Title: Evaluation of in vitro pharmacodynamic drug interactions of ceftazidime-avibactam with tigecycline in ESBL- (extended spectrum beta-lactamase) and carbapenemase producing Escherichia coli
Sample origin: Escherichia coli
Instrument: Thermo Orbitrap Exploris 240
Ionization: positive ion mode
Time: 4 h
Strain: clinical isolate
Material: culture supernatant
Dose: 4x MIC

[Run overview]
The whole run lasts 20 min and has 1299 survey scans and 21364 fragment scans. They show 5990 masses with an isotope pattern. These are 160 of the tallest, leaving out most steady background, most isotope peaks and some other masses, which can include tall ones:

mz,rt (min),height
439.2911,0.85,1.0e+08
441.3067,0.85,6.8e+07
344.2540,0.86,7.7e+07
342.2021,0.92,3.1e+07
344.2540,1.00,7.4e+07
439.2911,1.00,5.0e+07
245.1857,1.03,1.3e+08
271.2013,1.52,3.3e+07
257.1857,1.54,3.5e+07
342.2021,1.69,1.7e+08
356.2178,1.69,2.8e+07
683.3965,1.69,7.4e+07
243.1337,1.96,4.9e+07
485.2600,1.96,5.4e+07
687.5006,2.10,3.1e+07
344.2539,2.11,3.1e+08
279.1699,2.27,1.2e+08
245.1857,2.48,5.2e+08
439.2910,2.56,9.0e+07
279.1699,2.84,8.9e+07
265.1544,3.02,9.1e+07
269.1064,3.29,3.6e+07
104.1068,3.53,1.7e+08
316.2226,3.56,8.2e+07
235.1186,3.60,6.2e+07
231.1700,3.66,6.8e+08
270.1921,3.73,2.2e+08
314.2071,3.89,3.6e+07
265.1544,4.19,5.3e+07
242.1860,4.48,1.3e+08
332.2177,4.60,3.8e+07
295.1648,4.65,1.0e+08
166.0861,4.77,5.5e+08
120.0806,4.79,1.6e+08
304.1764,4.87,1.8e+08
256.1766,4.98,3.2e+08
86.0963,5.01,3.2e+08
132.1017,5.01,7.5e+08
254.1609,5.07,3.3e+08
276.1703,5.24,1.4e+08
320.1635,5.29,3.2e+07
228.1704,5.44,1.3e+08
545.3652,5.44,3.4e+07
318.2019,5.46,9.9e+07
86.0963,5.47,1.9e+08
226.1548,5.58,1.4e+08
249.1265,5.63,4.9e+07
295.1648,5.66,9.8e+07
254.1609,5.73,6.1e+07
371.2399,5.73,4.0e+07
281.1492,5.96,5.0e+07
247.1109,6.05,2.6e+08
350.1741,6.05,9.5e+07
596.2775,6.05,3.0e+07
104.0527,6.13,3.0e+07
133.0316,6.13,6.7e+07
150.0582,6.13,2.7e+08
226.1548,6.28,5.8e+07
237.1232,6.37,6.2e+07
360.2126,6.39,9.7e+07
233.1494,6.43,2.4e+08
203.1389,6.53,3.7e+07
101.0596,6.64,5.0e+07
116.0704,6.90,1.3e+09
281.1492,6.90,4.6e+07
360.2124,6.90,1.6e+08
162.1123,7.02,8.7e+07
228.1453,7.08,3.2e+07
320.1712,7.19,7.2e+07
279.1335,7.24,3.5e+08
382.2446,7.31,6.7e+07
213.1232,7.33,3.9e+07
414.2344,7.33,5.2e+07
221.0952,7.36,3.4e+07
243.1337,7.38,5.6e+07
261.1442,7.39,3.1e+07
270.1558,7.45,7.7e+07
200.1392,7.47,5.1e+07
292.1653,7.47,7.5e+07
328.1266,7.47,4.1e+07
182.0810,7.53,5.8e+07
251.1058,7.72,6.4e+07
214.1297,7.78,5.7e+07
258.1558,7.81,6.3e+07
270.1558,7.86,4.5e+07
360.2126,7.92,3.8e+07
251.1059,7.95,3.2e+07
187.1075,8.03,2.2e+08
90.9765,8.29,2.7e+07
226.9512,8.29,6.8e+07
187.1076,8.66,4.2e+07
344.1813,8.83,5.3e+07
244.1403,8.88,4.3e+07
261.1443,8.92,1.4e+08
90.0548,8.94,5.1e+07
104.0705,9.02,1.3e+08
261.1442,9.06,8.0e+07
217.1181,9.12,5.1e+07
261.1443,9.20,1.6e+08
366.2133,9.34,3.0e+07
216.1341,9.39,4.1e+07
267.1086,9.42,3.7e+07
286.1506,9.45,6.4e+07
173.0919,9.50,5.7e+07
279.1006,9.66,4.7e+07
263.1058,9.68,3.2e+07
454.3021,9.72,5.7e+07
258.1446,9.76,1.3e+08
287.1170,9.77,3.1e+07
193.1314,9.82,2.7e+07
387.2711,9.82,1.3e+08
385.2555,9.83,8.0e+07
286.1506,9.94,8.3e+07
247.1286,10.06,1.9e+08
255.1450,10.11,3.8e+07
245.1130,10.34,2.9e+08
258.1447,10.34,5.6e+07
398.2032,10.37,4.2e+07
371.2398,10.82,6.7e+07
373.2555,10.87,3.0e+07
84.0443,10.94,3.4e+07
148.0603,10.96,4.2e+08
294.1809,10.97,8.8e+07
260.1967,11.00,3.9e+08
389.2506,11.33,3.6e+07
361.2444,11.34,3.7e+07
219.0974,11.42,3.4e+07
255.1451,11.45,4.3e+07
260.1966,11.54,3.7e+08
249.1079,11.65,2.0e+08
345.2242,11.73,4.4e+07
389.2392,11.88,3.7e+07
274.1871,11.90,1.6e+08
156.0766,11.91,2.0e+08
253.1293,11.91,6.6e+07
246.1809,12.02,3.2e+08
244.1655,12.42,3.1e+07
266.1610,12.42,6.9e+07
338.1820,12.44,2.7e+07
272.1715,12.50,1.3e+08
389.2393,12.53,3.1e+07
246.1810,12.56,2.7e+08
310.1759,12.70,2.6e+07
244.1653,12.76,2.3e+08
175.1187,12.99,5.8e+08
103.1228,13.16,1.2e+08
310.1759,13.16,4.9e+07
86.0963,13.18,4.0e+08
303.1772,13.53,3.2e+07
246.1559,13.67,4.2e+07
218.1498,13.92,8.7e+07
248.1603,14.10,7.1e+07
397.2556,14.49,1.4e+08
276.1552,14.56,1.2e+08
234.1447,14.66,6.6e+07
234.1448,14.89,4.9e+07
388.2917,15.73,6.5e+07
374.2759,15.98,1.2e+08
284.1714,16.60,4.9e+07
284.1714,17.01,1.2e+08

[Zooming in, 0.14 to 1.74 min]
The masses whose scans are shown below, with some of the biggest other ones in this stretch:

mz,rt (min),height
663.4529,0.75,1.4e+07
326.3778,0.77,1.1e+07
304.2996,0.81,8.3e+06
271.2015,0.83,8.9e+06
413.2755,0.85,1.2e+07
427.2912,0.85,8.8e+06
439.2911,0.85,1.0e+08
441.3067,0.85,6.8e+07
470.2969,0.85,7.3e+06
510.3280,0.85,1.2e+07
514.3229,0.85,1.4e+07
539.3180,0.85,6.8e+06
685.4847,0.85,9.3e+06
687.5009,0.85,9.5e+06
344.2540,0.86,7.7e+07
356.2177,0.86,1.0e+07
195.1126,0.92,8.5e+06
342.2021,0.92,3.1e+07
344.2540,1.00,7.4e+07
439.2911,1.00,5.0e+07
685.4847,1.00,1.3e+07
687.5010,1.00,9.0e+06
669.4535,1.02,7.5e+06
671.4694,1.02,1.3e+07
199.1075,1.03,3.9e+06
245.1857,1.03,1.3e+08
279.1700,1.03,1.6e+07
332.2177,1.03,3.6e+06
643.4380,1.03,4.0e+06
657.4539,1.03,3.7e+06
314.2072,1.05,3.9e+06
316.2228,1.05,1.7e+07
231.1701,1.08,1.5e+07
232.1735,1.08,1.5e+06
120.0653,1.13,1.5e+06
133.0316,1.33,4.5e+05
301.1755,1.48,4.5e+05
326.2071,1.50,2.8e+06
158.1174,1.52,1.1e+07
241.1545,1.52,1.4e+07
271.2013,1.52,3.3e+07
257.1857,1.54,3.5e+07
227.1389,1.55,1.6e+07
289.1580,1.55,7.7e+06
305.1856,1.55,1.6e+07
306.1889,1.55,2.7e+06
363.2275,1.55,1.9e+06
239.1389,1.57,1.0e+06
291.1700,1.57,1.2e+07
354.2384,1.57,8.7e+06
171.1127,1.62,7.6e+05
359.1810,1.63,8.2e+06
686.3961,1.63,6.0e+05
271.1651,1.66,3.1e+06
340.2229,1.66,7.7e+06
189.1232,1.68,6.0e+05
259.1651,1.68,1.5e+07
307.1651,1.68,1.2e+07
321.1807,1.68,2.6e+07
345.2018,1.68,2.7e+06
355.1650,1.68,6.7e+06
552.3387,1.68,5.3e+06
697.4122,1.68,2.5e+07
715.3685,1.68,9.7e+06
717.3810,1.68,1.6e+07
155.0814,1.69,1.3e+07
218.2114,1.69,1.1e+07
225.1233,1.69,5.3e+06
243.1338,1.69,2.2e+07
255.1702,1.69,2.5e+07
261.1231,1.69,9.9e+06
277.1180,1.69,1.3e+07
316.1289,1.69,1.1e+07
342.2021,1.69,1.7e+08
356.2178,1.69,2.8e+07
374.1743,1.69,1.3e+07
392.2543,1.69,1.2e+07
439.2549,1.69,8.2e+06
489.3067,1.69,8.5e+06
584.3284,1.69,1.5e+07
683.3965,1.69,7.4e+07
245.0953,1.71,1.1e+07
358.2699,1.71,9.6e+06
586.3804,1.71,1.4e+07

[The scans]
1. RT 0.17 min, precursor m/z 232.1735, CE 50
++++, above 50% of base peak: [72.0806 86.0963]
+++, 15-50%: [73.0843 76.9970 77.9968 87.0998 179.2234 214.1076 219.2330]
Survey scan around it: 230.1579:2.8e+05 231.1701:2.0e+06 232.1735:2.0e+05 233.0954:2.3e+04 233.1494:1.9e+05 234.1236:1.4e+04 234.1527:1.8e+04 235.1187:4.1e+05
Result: Ion formula C11H23N2O3+; adduct and structure open. What was isolated is the M+1 isotope of that ion.

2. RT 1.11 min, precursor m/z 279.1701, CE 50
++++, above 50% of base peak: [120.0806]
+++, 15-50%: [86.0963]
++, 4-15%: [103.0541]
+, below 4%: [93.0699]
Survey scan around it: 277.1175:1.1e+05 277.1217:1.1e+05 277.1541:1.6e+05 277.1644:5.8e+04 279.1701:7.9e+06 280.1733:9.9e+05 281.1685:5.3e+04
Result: Tentatively H-Phe-Leu-OH, CC(C)CC(NC(=O)C(N)Cc1ccccc1)C(=O)O or a related isomer (C15H22N2O3, [M+H]+). (p = 0.55). Class: Carboxylic acids and derivatives.
Assigned peaks: m/z 86.0963 C5H12N+ | m/z 103.0541 C8H7+ | m/z 120.0806 C8H10N+

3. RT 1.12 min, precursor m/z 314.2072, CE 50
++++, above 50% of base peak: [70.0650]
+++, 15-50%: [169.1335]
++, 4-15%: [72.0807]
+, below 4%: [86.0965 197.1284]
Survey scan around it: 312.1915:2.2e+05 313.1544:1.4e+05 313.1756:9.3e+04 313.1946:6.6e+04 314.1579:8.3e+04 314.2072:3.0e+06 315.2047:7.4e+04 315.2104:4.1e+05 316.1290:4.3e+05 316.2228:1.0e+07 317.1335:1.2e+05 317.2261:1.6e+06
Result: Tentatively Pro-Val-Val, CC(C)C(NC(=O)C(NC(=O)C1CCCN1)C(C)C)C(=O)O or a related isomer (C15H27N3O4, [M+H]+). (p = 0.67).
Assigned peaks: m/z 70.0650 C4H8N+ | m/z 72.0807 C4H10N+ | m/z 169.1335 C9H17N2O+

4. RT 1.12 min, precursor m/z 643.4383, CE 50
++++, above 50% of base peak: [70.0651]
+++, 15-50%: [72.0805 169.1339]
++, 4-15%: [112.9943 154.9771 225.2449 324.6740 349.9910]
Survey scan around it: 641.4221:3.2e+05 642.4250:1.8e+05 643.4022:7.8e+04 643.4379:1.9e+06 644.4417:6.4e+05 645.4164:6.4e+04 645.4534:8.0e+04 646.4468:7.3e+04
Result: Ion formula probably C31H59N6O8+. (p = 0.68).
Assigned peaks: m/z 70.0651 C4H8N+ | m/z 72.0805 C4H10N+ | m/z 169.1339 C9H17N2O+

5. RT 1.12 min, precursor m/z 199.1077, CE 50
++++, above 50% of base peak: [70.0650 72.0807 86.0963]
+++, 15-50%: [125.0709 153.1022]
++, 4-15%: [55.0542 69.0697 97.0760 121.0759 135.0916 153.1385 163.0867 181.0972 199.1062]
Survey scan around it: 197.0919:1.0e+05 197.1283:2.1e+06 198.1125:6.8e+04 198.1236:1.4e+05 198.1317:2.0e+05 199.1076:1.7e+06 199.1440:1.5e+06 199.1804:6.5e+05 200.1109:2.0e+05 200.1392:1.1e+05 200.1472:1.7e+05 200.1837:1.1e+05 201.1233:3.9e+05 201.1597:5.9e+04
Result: Likely formula C9H14N2O3 ([M+H]+, ion C9H15N2O3+). (p = 0.87) The spectrum may be mixed.
Assigned peaks: m/z 55.0542 C4H7+ | m/z 69.0697 C5H9+ | m/z 70.0650 C4H8N+ | m/z 72.0807 C4H10N+ | m/z 86.0963 C5H12N+ | m/z 97.0760 C5H9N2+ | m/z 121.0759 C7H9N2+ loss of C2H6O3 | m/z 125.0709 C6H9N2O+ loss of C3H6O2 | m/z 135.0916 C8H11N2+ loss of CH2O2 + H2O | m/z 153.1022 C8H13N2O+ loss of CH2O2 | m/z 163.0867 C9H11N2O+ loss of 2 H2O | m/z 181.0972 C9H13N2O2+ loss of H2O | m/z 199.1062 precursor

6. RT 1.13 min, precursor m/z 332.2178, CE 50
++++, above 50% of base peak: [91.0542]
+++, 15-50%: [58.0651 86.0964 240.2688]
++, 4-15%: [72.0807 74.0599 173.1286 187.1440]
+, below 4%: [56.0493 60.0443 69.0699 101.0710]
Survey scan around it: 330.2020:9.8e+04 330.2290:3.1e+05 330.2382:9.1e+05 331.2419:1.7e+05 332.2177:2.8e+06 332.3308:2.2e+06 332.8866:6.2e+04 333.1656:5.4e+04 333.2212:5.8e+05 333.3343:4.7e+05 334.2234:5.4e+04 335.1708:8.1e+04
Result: Likely formula C15H29N3O5 ([M+H]+, ion C15H30N3O5+). (p = 0.93). Class: Carboxylic acids and derivatives. A better scan would help confirm this.
Assigned peaks: m/z 58.0651 C3H8N+ | m/z 72.0807 C4H10N+ | m/z 74.0599 C3H8NO+ | m/z 86.0964 C5H12N+ | m/z 91.0542 C7H7+ | m/z 173.1286 C8H17N2O2+ | m/z 187.1440 C9H19N2O2+

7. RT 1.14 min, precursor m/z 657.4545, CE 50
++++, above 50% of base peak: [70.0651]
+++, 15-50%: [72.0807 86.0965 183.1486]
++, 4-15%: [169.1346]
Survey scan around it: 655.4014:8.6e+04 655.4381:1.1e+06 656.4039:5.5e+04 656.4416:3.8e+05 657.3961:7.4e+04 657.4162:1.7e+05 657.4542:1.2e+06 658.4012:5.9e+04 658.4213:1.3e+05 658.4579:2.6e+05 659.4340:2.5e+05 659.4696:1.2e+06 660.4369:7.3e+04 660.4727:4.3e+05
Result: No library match. No confident formula. Low-mass fragments fit 86.0965 C5H12N+, 72.0807 C4H10N+, 70.0651 C4H8N+. Often a marker: 86.0965 (leucine or isoleucine immonium), 70.0651 (proline immonium); isomers are possible.

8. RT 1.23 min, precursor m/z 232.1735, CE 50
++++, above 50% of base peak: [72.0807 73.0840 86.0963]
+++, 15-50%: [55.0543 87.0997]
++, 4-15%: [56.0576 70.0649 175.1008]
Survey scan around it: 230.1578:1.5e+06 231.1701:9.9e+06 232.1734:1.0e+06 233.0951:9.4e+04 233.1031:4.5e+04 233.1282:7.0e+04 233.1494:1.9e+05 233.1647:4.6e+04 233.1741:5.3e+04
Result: Tentatively ValylIsoleucine, CCC(C)C(NC(=O)C(N)C(C)C)C(=O)O or a related isomer (C11H22N2O3, [M+H]+). What was isolated is the M+1 isotope of that ion. (p = 0.51)

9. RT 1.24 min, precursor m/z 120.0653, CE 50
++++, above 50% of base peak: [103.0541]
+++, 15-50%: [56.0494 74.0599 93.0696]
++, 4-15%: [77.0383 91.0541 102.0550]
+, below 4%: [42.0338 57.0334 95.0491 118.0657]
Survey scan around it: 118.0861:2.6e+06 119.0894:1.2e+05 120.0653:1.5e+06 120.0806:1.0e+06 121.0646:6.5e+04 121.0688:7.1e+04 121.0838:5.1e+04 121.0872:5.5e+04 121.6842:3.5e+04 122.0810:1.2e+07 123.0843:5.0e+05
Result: Ion formula C4H10NO3+; adduct and structure open.

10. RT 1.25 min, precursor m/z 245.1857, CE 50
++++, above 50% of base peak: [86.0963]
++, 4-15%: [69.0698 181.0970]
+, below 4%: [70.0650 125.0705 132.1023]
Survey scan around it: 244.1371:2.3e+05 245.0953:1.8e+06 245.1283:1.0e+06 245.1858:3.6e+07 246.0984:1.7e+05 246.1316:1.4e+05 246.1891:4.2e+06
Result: Tentatively H-Leu-Ile-OH, CCC(C)C(NC(=O)C(N)CC(C)C)C(=O)O or a related isomer (C12H24N2O3, [M+H]+). (p = 0.58).
Assigned peaks: m/z 69.0698 C5H9+ | m/z 86.0963 C5H12N+

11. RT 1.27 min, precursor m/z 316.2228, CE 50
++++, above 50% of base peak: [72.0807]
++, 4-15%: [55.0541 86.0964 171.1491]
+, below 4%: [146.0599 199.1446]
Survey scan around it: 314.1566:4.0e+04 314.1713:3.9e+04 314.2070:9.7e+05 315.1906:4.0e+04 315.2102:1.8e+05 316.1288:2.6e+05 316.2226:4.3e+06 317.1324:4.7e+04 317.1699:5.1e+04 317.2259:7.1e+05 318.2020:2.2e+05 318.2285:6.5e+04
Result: [M+H]+ of C15H29N3O4; probably CC(C)C(N)C(=O)NC(C(=O)NC(C(=O)O)C(C)C)C(C)C or a near isomer. (p = 0.77). Class: Polypeptides.
Assigned peaks: m/z 55.0541 C4H7+ | m/z 72.0807 C4H10N+ | m/z 86.0964 C5H12N+ | m/z 171.1491 C9H19N2O+

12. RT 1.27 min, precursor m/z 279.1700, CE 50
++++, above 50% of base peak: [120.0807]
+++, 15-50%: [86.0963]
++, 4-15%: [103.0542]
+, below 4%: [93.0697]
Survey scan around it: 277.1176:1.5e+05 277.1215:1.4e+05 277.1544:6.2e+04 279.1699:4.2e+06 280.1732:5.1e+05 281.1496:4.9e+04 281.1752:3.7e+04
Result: Tentatively H-Phe-Leu-OH, CC(C)CC(NC(=O)C(N)Cc1ccccc1)C(=O)O or a related isomer (C15H22N2O3, [M+H]+). (p = 0.54).
Assigned peaks: m/z 86.0963 C5H12N+ | m/z 103.0542 C8H7+ | m/z 120.0807 C8H10N+

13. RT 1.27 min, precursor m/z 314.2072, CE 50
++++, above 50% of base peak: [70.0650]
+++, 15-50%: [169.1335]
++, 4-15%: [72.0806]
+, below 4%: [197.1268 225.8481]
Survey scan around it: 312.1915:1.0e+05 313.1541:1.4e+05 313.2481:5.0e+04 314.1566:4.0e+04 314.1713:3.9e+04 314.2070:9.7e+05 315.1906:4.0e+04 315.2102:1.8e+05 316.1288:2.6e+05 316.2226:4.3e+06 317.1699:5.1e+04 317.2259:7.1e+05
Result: Tentatively Pro-Val-Val, CC(C)C(NC(=O)C(NC(=O)C1CCCN1)C(C)C)C(=O)O or a related isomer (C15H27N3O4, [M+H]+). (p = 0.67).
Assigned peaks: m/z 70.0650 C4H8N+ | m/z 72.0806 C4H10N+ | m/z 169.1335 C9H17N2O+

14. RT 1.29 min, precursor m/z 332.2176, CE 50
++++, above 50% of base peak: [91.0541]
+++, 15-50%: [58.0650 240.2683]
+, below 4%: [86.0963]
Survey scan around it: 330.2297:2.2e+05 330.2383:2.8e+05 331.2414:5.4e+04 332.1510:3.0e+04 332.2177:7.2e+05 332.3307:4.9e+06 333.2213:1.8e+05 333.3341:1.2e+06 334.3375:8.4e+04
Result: Likely formula C15H29N3O5 ([M+H]+, ion C15H30N3O5+). A better scan would help confirm this. (p = 0.92) The spectrum may be mixed.
Candidates for C15H29N3O5 [M+H]+, with the chance of each: Ile-Thr-Val, CCC(C)C(N)C(=O)NC(C(=O)NC(C(=O)O)C(C)C)C(C)O 0.45 | Leu-Thr-Val, CC(C)CC(N)C(=O)NC(C(=O)NC(C(=O)O)C(C)C)C(C)O 0.07 | other 0.48
Assigned peaks: m/z 58.0650 C3H8N+ | m/z 91.0541 C7H7+

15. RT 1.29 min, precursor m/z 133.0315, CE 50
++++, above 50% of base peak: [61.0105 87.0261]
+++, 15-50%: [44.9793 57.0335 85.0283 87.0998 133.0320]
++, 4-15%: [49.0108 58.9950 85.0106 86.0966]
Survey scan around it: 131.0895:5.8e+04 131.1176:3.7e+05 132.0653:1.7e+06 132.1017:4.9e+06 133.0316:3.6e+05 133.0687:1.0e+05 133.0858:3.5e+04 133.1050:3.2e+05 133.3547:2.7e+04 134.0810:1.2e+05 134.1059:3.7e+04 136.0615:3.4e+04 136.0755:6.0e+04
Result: Likely formula C5H8O2S ([M+H]+, ion C5H9O2S+). (p = 0.73) The spectrum may be mixed.
Candidates for C5H8O2S [M+H]+, with the chance of each: 3-methylsulfanyloxolan-2-one, CSC1CCOC1=O 0.19 | other 0.81
Assigned peaks: m/z 44.9793 CHS+ loss of C4H8O2 | m/z 49.0108 CH5S+ loss of C4H4O2 | m/z 57.0335 C3H5O+ loss of C2H4OS | m/z 58.9950 C2H3S+ loss of C3H6O2 | m/z 61.0105 C2H5S+ loss of C3H4O2 | m/z 85.0106 C4H5S+ loss of CH4O2 | m/z 85.0283 C4H5O2+ loss of CH4S | m/z 87.0261 C4H7S+ loss of CH2O2 | m/z 133.0320 precursor

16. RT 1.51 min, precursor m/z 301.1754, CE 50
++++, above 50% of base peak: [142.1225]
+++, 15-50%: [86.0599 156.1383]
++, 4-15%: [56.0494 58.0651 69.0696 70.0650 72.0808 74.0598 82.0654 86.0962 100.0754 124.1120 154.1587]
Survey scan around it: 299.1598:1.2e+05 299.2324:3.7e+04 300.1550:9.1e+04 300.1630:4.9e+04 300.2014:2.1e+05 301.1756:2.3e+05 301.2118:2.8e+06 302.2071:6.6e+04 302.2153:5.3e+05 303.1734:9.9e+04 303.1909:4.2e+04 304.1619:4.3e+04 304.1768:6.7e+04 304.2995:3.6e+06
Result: Ion formula probably C14H25N2O5+. (p = 0.82) The spectrum may be mixed.
Assigned peaks: m/z 56.0494 C3H6N+ | m/z 58.0651 C3H8N+ | m/z 69.0696 C5H9+ | m/z 70.0650 C4H8N+ | m/z 72.0808 C4H10N+ | m/z 74.0598 C3H8NO+ | m/z 82.0654 C5H8N+ | m/z 86.0599 C4H8NO+ | m/z 86.0962 C5H12N+ | m/z 100.0754 C5H10NO+ | m/z 124.1120 C8H14N+ | m/z 142.1225 C8H16NO+ | m/z 154.1587 C10H20N+ | m/z 156.1383 C9H18NO+

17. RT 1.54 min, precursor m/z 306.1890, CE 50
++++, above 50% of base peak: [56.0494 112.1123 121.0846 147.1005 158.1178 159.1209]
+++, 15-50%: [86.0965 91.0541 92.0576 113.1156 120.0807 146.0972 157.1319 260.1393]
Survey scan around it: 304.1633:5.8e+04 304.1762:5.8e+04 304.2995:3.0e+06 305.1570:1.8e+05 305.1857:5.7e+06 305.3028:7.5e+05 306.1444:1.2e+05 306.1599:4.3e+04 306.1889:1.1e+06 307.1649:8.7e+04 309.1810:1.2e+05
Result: Ion formula probably C17H25N2O3+. What was isolated is the M+1 isotope of that ion. (p = 0.76)

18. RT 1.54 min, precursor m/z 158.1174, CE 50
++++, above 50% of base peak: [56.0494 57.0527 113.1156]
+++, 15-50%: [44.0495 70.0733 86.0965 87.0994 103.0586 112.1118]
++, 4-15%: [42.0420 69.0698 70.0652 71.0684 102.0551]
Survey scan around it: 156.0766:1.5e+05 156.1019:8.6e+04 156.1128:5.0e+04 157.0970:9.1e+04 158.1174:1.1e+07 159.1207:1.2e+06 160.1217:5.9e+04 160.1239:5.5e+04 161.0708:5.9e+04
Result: Likely formula C8H15NO2 ([M+H]+, ion C8H16NO2+). Some main peaks are unassigned, so the spectrum may be mixed.

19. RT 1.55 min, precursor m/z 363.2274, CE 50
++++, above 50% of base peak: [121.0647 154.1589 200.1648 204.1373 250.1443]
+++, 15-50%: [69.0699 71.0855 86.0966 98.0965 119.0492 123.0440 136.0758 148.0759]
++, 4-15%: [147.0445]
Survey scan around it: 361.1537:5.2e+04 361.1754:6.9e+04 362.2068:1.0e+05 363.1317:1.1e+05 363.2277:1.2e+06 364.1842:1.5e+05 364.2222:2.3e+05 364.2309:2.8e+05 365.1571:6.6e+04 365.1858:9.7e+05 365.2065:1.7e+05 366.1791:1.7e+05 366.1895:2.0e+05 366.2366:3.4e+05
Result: Likely formula C20H30N2O4 ([M+H]+, ion C20H31N2O4+). (p = 0.84).
Candidates for C20H30N2O4 [M+H]+, with the chance of each: CC(C)CC1NC(CC(C)C)N(C(Cc2ccc(O)cc2)C(=O)O)C1=O (in silico) 0.09 | CCC(C)C1NC(CC(C)C)N(C(Cc2ccc(O)cc2)C(=O)O)C1=O (in silico) 0.03 | other 0.88
Assigned peaks: m/z 69.0699 C5H9+ | m/z 71.0855 C5H11+ | m/z 86.0966 C5H12N+ | m/z 98.0965 C6H12N+ | m/z 119.0492 C8H7O+ | m/z 121.0647 C8H9O+ | m/z 123.0440 C7H7O2+ | m/z 136.0758 C8H10NO+ | m/z 147.0445 C9H7O2+ | m/z 148.0759 C9H10NO+ | m/z 154.1589 C10H20N+ | m/z 200.1648 C11H22NO2+ | m/z 204.1373 C13H18NO+ | m/z 250.1443 C14H20NO3+

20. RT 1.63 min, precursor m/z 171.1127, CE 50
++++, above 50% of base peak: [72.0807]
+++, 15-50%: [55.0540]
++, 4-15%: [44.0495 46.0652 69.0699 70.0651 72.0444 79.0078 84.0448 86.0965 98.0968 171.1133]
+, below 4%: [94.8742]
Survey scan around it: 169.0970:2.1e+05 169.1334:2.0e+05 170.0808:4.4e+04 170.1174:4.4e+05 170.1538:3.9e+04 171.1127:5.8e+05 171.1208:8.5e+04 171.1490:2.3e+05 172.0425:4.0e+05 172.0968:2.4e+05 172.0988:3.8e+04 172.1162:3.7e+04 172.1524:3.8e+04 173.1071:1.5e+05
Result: Ion formula C8H15N2O2+; adduct and structure open. (p = 1.00).
Assigned peaks: m/z 44.0495 C2H6N+ | m/z 46.0652 C2H8N+ | m/z 55.0540 C4H7+ | m/z 69.0699 C5H9+ | m/z 70.0651 C4H8N+ | m/z 72.0444 C3H6NO+ loss of C5H9NO | m/z 72.0807 C4H10N+ loss of C4H5NO2 | m/z 84.0448 C4H6NO+ loss of C4H9NO | m/z 86.0965 C5H12N+ loss of C3H3NO2 | m/z 98.0968 C6H12N+ loss of C2H3NO2 | m/z 171.1133 precursor

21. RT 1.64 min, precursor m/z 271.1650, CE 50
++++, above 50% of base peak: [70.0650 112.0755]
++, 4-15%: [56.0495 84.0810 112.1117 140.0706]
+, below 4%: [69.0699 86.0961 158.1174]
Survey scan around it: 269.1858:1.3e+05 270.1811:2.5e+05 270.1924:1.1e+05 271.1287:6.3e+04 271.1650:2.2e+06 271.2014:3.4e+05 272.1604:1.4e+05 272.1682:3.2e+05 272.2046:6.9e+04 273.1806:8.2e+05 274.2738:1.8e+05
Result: Likely formula C13H22N2O4 ([M+H]+, ion C13H23N2O4+). (p = 0.99). Class: Carboxylic acids and derivatives.
Assigned peaks: m/z 56.0495 C3H6N+ | m/z 70.0650 C4H8N+ | m/z 84.0810 C5H10N+ | m/z 112.0755 C6H10NO+ | m/z 112.1117 C7H14N+ | m/z 140.0706 C7H10NO2+

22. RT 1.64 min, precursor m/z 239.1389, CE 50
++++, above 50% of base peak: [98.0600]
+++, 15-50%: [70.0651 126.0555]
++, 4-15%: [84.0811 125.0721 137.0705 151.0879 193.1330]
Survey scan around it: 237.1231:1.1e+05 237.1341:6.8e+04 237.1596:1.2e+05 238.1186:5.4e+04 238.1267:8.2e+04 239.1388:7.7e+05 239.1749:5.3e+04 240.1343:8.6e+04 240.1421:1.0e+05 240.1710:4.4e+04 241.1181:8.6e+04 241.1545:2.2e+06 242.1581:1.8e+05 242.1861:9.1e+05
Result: Ion formula C12H19N2O3+; adduct and structure open. (p = 0.99).
Candidates for C12H18N2O3 [M+H]+, with the chance of each: O=C1CCCN1CC(=O)N1CC(O)(C2CC2)C1 0.13 | other 0.87
Assigned peaks: m/z 70.0651 C4H8N+ | m/z 84.0811 C5H10N+ | m/z 98.0600 C5H8NO+ | m/z 126.0555 C6H8NO2+ | m/z 137.0705 C7H9N2O+ | m/z 193.1330 C11H17N2O+ loss of CH2O2

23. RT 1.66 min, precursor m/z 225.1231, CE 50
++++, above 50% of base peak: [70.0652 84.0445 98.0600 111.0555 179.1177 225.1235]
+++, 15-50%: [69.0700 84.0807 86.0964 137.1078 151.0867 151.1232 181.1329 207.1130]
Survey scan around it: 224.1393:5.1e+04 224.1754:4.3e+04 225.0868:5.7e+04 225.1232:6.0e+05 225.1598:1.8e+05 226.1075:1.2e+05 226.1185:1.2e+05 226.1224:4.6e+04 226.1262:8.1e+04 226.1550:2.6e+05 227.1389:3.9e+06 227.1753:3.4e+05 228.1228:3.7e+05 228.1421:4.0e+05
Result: Ion formula C11H17N2O3+; adduct and structure open. (p = 0.99).
Assigned peaks: m/z 69.0700 C5H9+ | m/z 70.0652 C4H8N+ | m/z 84.0445 C4H6NO+ | m/z 84.0807 C5H10N+ | m/z 86.0964 C5H12N+ | m/z 98.0600 C5H8NO+ | m/z 111.0555 C5H7N2O+ | m/z 137.1078 C8H13N2+ loss of C3H4O3 | m/z 151.0867 C8H11N2O+ loss of C3H6O2 | m/z 151.1232 C9H15N2+ loss of C2H2O3 | m/z 179.1177 C10H15N2O+ loss of CH2O2 | m/z 181.1329 C10H17N2O+ loss of CO2 | m/z 207.1130 C11H15N2O2+ loss of H2O | m/z 225.1235 precursor

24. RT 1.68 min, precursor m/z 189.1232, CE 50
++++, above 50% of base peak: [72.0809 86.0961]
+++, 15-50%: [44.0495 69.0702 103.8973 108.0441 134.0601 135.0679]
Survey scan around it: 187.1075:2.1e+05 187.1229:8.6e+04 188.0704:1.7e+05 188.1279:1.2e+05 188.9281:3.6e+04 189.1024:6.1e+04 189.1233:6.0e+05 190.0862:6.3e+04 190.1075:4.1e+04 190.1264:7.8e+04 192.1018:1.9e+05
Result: Likely formula C8H16N2O3 ([M+H]+, ion C8H17N2O3+). (p = 0.82). Class: Carboxylic acids and derivatives.
Assigned peaks: m/z 44.0495 C2H6N+ | m/z 69.0702 C5H9+ | m/z 72.0809 C4H10N+ | m/z 86.0961 C5H12N+ | m/z 108.0441 C6H6NO+ | m/z 135.0679 C8H9NO+•

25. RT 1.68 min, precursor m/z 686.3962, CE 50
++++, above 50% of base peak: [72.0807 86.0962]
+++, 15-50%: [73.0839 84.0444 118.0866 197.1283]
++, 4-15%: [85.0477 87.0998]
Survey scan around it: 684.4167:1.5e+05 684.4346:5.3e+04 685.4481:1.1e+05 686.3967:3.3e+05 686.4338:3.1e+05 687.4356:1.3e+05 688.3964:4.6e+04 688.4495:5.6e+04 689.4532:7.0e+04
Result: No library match. No confident formula. Low-mass fragments fit 118.0866 C5H12NO2+, 86.0962 C5H12N+, 84.0444 C4H6NO+, 72.0807 C4H10N+. Often a marker: 86.0962 (leucine or isoleucine immonium), 84.0444 (glutamate or glutamine fragment); isomers are possible.

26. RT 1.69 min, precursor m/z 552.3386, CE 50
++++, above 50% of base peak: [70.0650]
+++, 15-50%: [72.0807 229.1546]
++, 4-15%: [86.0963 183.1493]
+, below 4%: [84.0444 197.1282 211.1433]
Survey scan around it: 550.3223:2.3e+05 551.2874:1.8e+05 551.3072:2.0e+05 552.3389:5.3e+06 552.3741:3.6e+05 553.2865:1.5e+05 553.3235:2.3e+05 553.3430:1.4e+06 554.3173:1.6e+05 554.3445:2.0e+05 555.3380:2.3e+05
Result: Ion formula C27H46N5O7+; adduct and structure open. (p = 0.91).
Assigned peaks: m/z 70.0650 C4H8N+ | m/z 72.0807 C4H10N+ | m/z 86.0963 C5H12N+ | m/z 183.1493 C10H19N2O+ | m/z 229.1546 C11H21N2O3+

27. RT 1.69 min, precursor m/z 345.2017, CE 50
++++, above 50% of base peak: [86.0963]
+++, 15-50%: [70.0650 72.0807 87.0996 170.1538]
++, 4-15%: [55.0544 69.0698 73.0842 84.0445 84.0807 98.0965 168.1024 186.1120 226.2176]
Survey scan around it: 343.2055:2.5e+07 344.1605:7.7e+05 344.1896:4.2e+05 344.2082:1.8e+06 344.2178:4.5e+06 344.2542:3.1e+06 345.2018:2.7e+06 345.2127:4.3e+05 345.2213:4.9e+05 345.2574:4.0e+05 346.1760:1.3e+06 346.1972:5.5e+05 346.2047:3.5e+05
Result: Likely formula C16H28N2O6 ([M+H]+, ion C16H29N2O6+). (p = 0.97). Class: Carboxylic acids and derivatives.
Assigned peaks: m/z 55.0544 C4H7+ | m/z 69.0698 C5H9+ | m/z 70.0650 C4H8N+ | m/z 72.0807 C4H10N+ | m/z 84.0445 C4H6NO+ | m/z 84.0807 C5H10N+ | m/z 86.0963 C5H12N+ | m/z 98.0965 C6H12N+ | m/z 168.1024 C9H14NO2+ | m/z 170.1538 C10H20NO+ | m/z 186.1120 C9H16NO3+

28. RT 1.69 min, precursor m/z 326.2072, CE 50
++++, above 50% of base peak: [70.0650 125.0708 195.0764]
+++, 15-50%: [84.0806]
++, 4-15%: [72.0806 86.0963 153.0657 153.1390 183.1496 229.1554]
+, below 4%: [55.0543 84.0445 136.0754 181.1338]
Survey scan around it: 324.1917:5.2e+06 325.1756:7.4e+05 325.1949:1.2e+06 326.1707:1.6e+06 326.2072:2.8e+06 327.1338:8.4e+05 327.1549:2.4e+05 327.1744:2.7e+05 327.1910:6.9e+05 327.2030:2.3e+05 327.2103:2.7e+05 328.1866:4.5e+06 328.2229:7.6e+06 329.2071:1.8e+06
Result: Likely formula C16H27N3O4 ([M+H]+, ion C16H28N3O4+). (p = 0.99).
Assigned peaks: m/z 70.0650 C4H8N+ | m/z 72.0806 C4H10N+ | m/z 84.0806 C5H10N+ | m/z 86.0963 C5H12N+ | m/z 125.0708 C6H9N2O+ | m/z 153.0657 C7H9N2O2+ | m/z 153.1390 C9H17N2+ | m/z 183.1496 C10H19N2O+ | m/z 195.0764 C9H11N2O3+ | m/z 229.1554 C11H21N2O3+ loss of C5H7NO

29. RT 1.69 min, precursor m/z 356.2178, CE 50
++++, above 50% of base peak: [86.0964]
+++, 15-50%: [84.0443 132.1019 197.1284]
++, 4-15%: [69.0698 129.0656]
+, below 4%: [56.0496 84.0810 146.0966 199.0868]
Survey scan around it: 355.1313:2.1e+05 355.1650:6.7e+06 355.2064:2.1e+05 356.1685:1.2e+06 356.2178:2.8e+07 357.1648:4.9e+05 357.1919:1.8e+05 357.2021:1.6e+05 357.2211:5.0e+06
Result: Ion formula C17H30N3O5+; adduct and structure open. (p = 1.00).
Assigned peaks: m/z 69.0698 C5H9+ | m/z 84.0443 C4H6NO+ | m/z 86.0964 C5H12N+ | m/z 129.0656 C5H9N2O2+ | m/z 132.1019 C6H14NO2+ | m/z 197.1284 C10H17N2O2+

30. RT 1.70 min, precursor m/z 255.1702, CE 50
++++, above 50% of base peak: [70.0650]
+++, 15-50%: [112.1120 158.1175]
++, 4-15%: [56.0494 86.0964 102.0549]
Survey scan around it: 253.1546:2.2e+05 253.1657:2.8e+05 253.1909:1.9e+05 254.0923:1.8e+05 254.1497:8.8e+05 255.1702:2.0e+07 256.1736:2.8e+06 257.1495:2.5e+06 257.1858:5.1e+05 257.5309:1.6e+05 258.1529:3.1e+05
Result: Likely formula C13H22N2O3 ([M+H]+, ion C13H23N2O3+). (p = 0.77).
Assigned peaks: m/z 56.0494 C3H6N+ | m/z 70.0650 C4H8N+ | m/z 86.0964 C5H12N+ | m/z 102.0549 C4H8NO2+ | m/z 112.1120 C7H14N+ | m/z 158.1175 C8H16NO2+ loss of C5H7NO

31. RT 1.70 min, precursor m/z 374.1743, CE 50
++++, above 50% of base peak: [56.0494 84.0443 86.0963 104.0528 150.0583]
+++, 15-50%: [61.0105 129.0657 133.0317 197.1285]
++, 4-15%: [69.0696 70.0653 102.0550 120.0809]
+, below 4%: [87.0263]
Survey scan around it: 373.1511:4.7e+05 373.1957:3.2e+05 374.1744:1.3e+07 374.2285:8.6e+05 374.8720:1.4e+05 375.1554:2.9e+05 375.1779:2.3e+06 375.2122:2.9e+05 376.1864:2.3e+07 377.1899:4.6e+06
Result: Ion formula C16H28N3O5S+; adduct and structure open. (p = 0.97).
Assigned peaks: m/z 56.0494 C3H6N+ | m/z 61.0105 C2H5S+ | m/z 69.0696 C5H9+ | m/z 70.0653 C4H8N+ | m/z 84.0443 C4H6NO+ | m/z 86.0963 C5H12N+ | m/z 102.0550 C4H8NO2+ | m/z 104.0528 C4H10NS+ | m/z 120.0809 C8H10N+ | m/z 129.0657 C5H9N2O2+ | m/z 133.0317 C5H9O2S+ | m/z 150.0583 C5H12NO2S+ | m/z 197.1285 C10H17N2O2+

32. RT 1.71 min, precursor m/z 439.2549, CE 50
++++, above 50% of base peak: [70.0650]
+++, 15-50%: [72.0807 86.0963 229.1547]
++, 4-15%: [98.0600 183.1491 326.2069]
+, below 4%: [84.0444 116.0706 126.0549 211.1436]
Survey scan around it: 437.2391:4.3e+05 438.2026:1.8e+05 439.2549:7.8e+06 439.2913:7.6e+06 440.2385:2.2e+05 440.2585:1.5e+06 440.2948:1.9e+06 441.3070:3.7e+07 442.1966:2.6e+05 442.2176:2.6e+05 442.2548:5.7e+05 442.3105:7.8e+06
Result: Likely formula C21H34N4O6 ([M+H]+, ion C21H35N4O6+). (p = 0.99).
Assigned peaks: m/z 70.0650 C4H8N+ | m/z 72.0807 C4H10N+ | m/z 86.0963 C5H12N+ | m/z 98.0600 C5H8NO+ | m/z 183.1491 C10H19N2O+ | m/z 229.1547 C11H21N2O3+ | m/z 326.2069 C16H28N3O4+

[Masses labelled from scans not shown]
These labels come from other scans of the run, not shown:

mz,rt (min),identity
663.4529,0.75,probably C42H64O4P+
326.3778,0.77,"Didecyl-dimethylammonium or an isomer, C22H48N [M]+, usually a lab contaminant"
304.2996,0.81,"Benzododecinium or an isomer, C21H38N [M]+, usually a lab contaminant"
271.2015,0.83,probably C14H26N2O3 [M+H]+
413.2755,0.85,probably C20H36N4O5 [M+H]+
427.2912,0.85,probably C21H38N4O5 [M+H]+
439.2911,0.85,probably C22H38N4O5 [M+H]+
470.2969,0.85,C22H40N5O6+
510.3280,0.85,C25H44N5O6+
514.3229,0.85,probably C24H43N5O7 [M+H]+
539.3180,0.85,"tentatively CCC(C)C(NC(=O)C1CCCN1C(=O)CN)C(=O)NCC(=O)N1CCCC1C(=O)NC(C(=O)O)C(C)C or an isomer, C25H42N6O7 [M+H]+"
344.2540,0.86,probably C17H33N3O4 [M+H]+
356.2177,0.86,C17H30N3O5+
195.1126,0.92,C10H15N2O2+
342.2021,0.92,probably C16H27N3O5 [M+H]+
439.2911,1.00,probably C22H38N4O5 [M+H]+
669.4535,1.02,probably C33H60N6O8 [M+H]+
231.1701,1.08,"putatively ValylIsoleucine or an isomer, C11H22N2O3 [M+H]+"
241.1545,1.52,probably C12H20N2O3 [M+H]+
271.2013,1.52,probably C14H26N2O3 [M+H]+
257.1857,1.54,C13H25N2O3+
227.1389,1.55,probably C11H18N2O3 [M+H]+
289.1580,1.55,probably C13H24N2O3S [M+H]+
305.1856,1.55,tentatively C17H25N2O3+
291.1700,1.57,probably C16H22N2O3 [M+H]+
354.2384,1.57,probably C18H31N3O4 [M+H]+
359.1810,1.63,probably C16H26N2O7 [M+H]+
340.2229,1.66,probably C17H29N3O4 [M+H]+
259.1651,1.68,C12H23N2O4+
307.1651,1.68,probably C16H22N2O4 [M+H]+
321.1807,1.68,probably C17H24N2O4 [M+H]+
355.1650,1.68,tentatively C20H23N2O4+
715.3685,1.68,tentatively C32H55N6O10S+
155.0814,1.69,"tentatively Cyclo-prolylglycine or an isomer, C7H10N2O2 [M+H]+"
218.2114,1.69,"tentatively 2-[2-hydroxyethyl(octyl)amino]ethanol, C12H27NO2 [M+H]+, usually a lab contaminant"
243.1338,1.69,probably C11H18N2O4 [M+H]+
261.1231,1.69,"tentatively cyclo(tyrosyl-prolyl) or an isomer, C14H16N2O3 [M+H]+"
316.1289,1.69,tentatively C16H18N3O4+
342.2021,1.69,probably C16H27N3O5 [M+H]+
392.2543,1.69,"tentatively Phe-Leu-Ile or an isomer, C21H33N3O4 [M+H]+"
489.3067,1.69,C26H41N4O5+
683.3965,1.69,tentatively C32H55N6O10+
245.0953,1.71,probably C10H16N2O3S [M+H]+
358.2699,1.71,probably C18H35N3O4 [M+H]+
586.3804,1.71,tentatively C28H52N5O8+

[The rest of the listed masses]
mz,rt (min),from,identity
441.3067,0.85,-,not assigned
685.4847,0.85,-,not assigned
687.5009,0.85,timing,probably [2M+H]+ of the molecule that gives 344.2540 (C17H33N3O4)
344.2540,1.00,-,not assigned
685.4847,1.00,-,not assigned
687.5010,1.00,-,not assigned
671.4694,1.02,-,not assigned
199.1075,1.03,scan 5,probably C9H14N2O3 [M+H]+ (the spectrum may be mixed)
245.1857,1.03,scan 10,"tentatively H-Leu-Ile-OH or an isomer, C12H24N2O3 [M+H]+"
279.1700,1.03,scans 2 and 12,"tentatively H-Phe-Leu-OH or an isomer, C15H22N2O3 [M+H]+"
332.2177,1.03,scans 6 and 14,probably C15H29N3O5 [M+H]+
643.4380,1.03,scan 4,tentatively C31H59N6O8+
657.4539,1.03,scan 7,not assigned
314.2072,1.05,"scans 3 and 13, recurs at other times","tentatively Pro-Val-Val or an isomer, C15H27N3O4 [M+H]+ (perhaps background, or a peak's tail)"
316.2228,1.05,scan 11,"likely CC(C)C(N)C(=O)NC(C(=O)NC(C(=O)O)C(C)C)C(C)C or an isomer, C15H29N3O4 [M+H]+"
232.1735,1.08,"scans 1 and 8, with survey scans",probably an isotope peak of 231.1701
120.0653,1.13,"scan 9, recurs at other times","probably C4H10NO3+ (perhaps background, or a peak's tail)"
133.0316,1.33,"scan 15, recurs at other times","probably C5H8O2S [M+H]+ (the spectrum may be mixed) (perhaps background, or a peak's tail)"
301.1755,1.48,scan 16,tentatively C14H25N2O5+ (the spectrum may be mixed)
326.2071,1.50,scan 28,probably C16H27N3O4 [M+H]+
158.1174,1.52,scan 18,probably C8H15NO2 [M+H]+ (the spectrum may be mixed)
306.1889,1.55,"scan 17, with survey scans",probably an isotope peak of 305.1856
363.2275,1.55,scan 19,probably C20H30N2O4 [M+H]+
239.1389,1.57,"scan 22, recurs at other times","C12H19N2O3+ (perhaps background, or a peak's tail)"
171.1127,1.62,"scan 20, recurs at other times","C8H15N2O2+ (perhaps background, or a peak's tail)"
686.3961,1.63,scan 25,not assigned
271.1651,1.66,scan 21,probably C13H22N2O4 [M+H]+
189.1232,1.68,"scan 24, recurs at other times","probably C8H16N2O3 [M+H]+ (perhaps background, or a peak's tail)"
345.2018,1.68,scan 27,probably C16H28N2O6 [M+H]+
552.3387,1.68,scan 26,C27H46N5O7+
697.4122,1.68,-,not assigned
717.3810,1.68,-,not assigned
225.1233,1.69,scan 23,C11H17N2O3+
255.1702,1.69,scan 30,probably C13H22N2O3 [M+H]+
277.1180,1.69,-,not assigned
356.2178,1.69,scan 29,C17H30N3O5+
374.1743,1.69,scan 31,C16H28N3O5S+
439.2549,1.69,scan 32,probably C21H34N4O6 [M+H]+
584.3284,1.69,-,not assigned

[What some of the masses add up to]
- At 0.86 min, 2 masses probably come from one molecule, C17H33N3O4: 344.2540 [M+H]+ and 687.5009 [2M+H]+.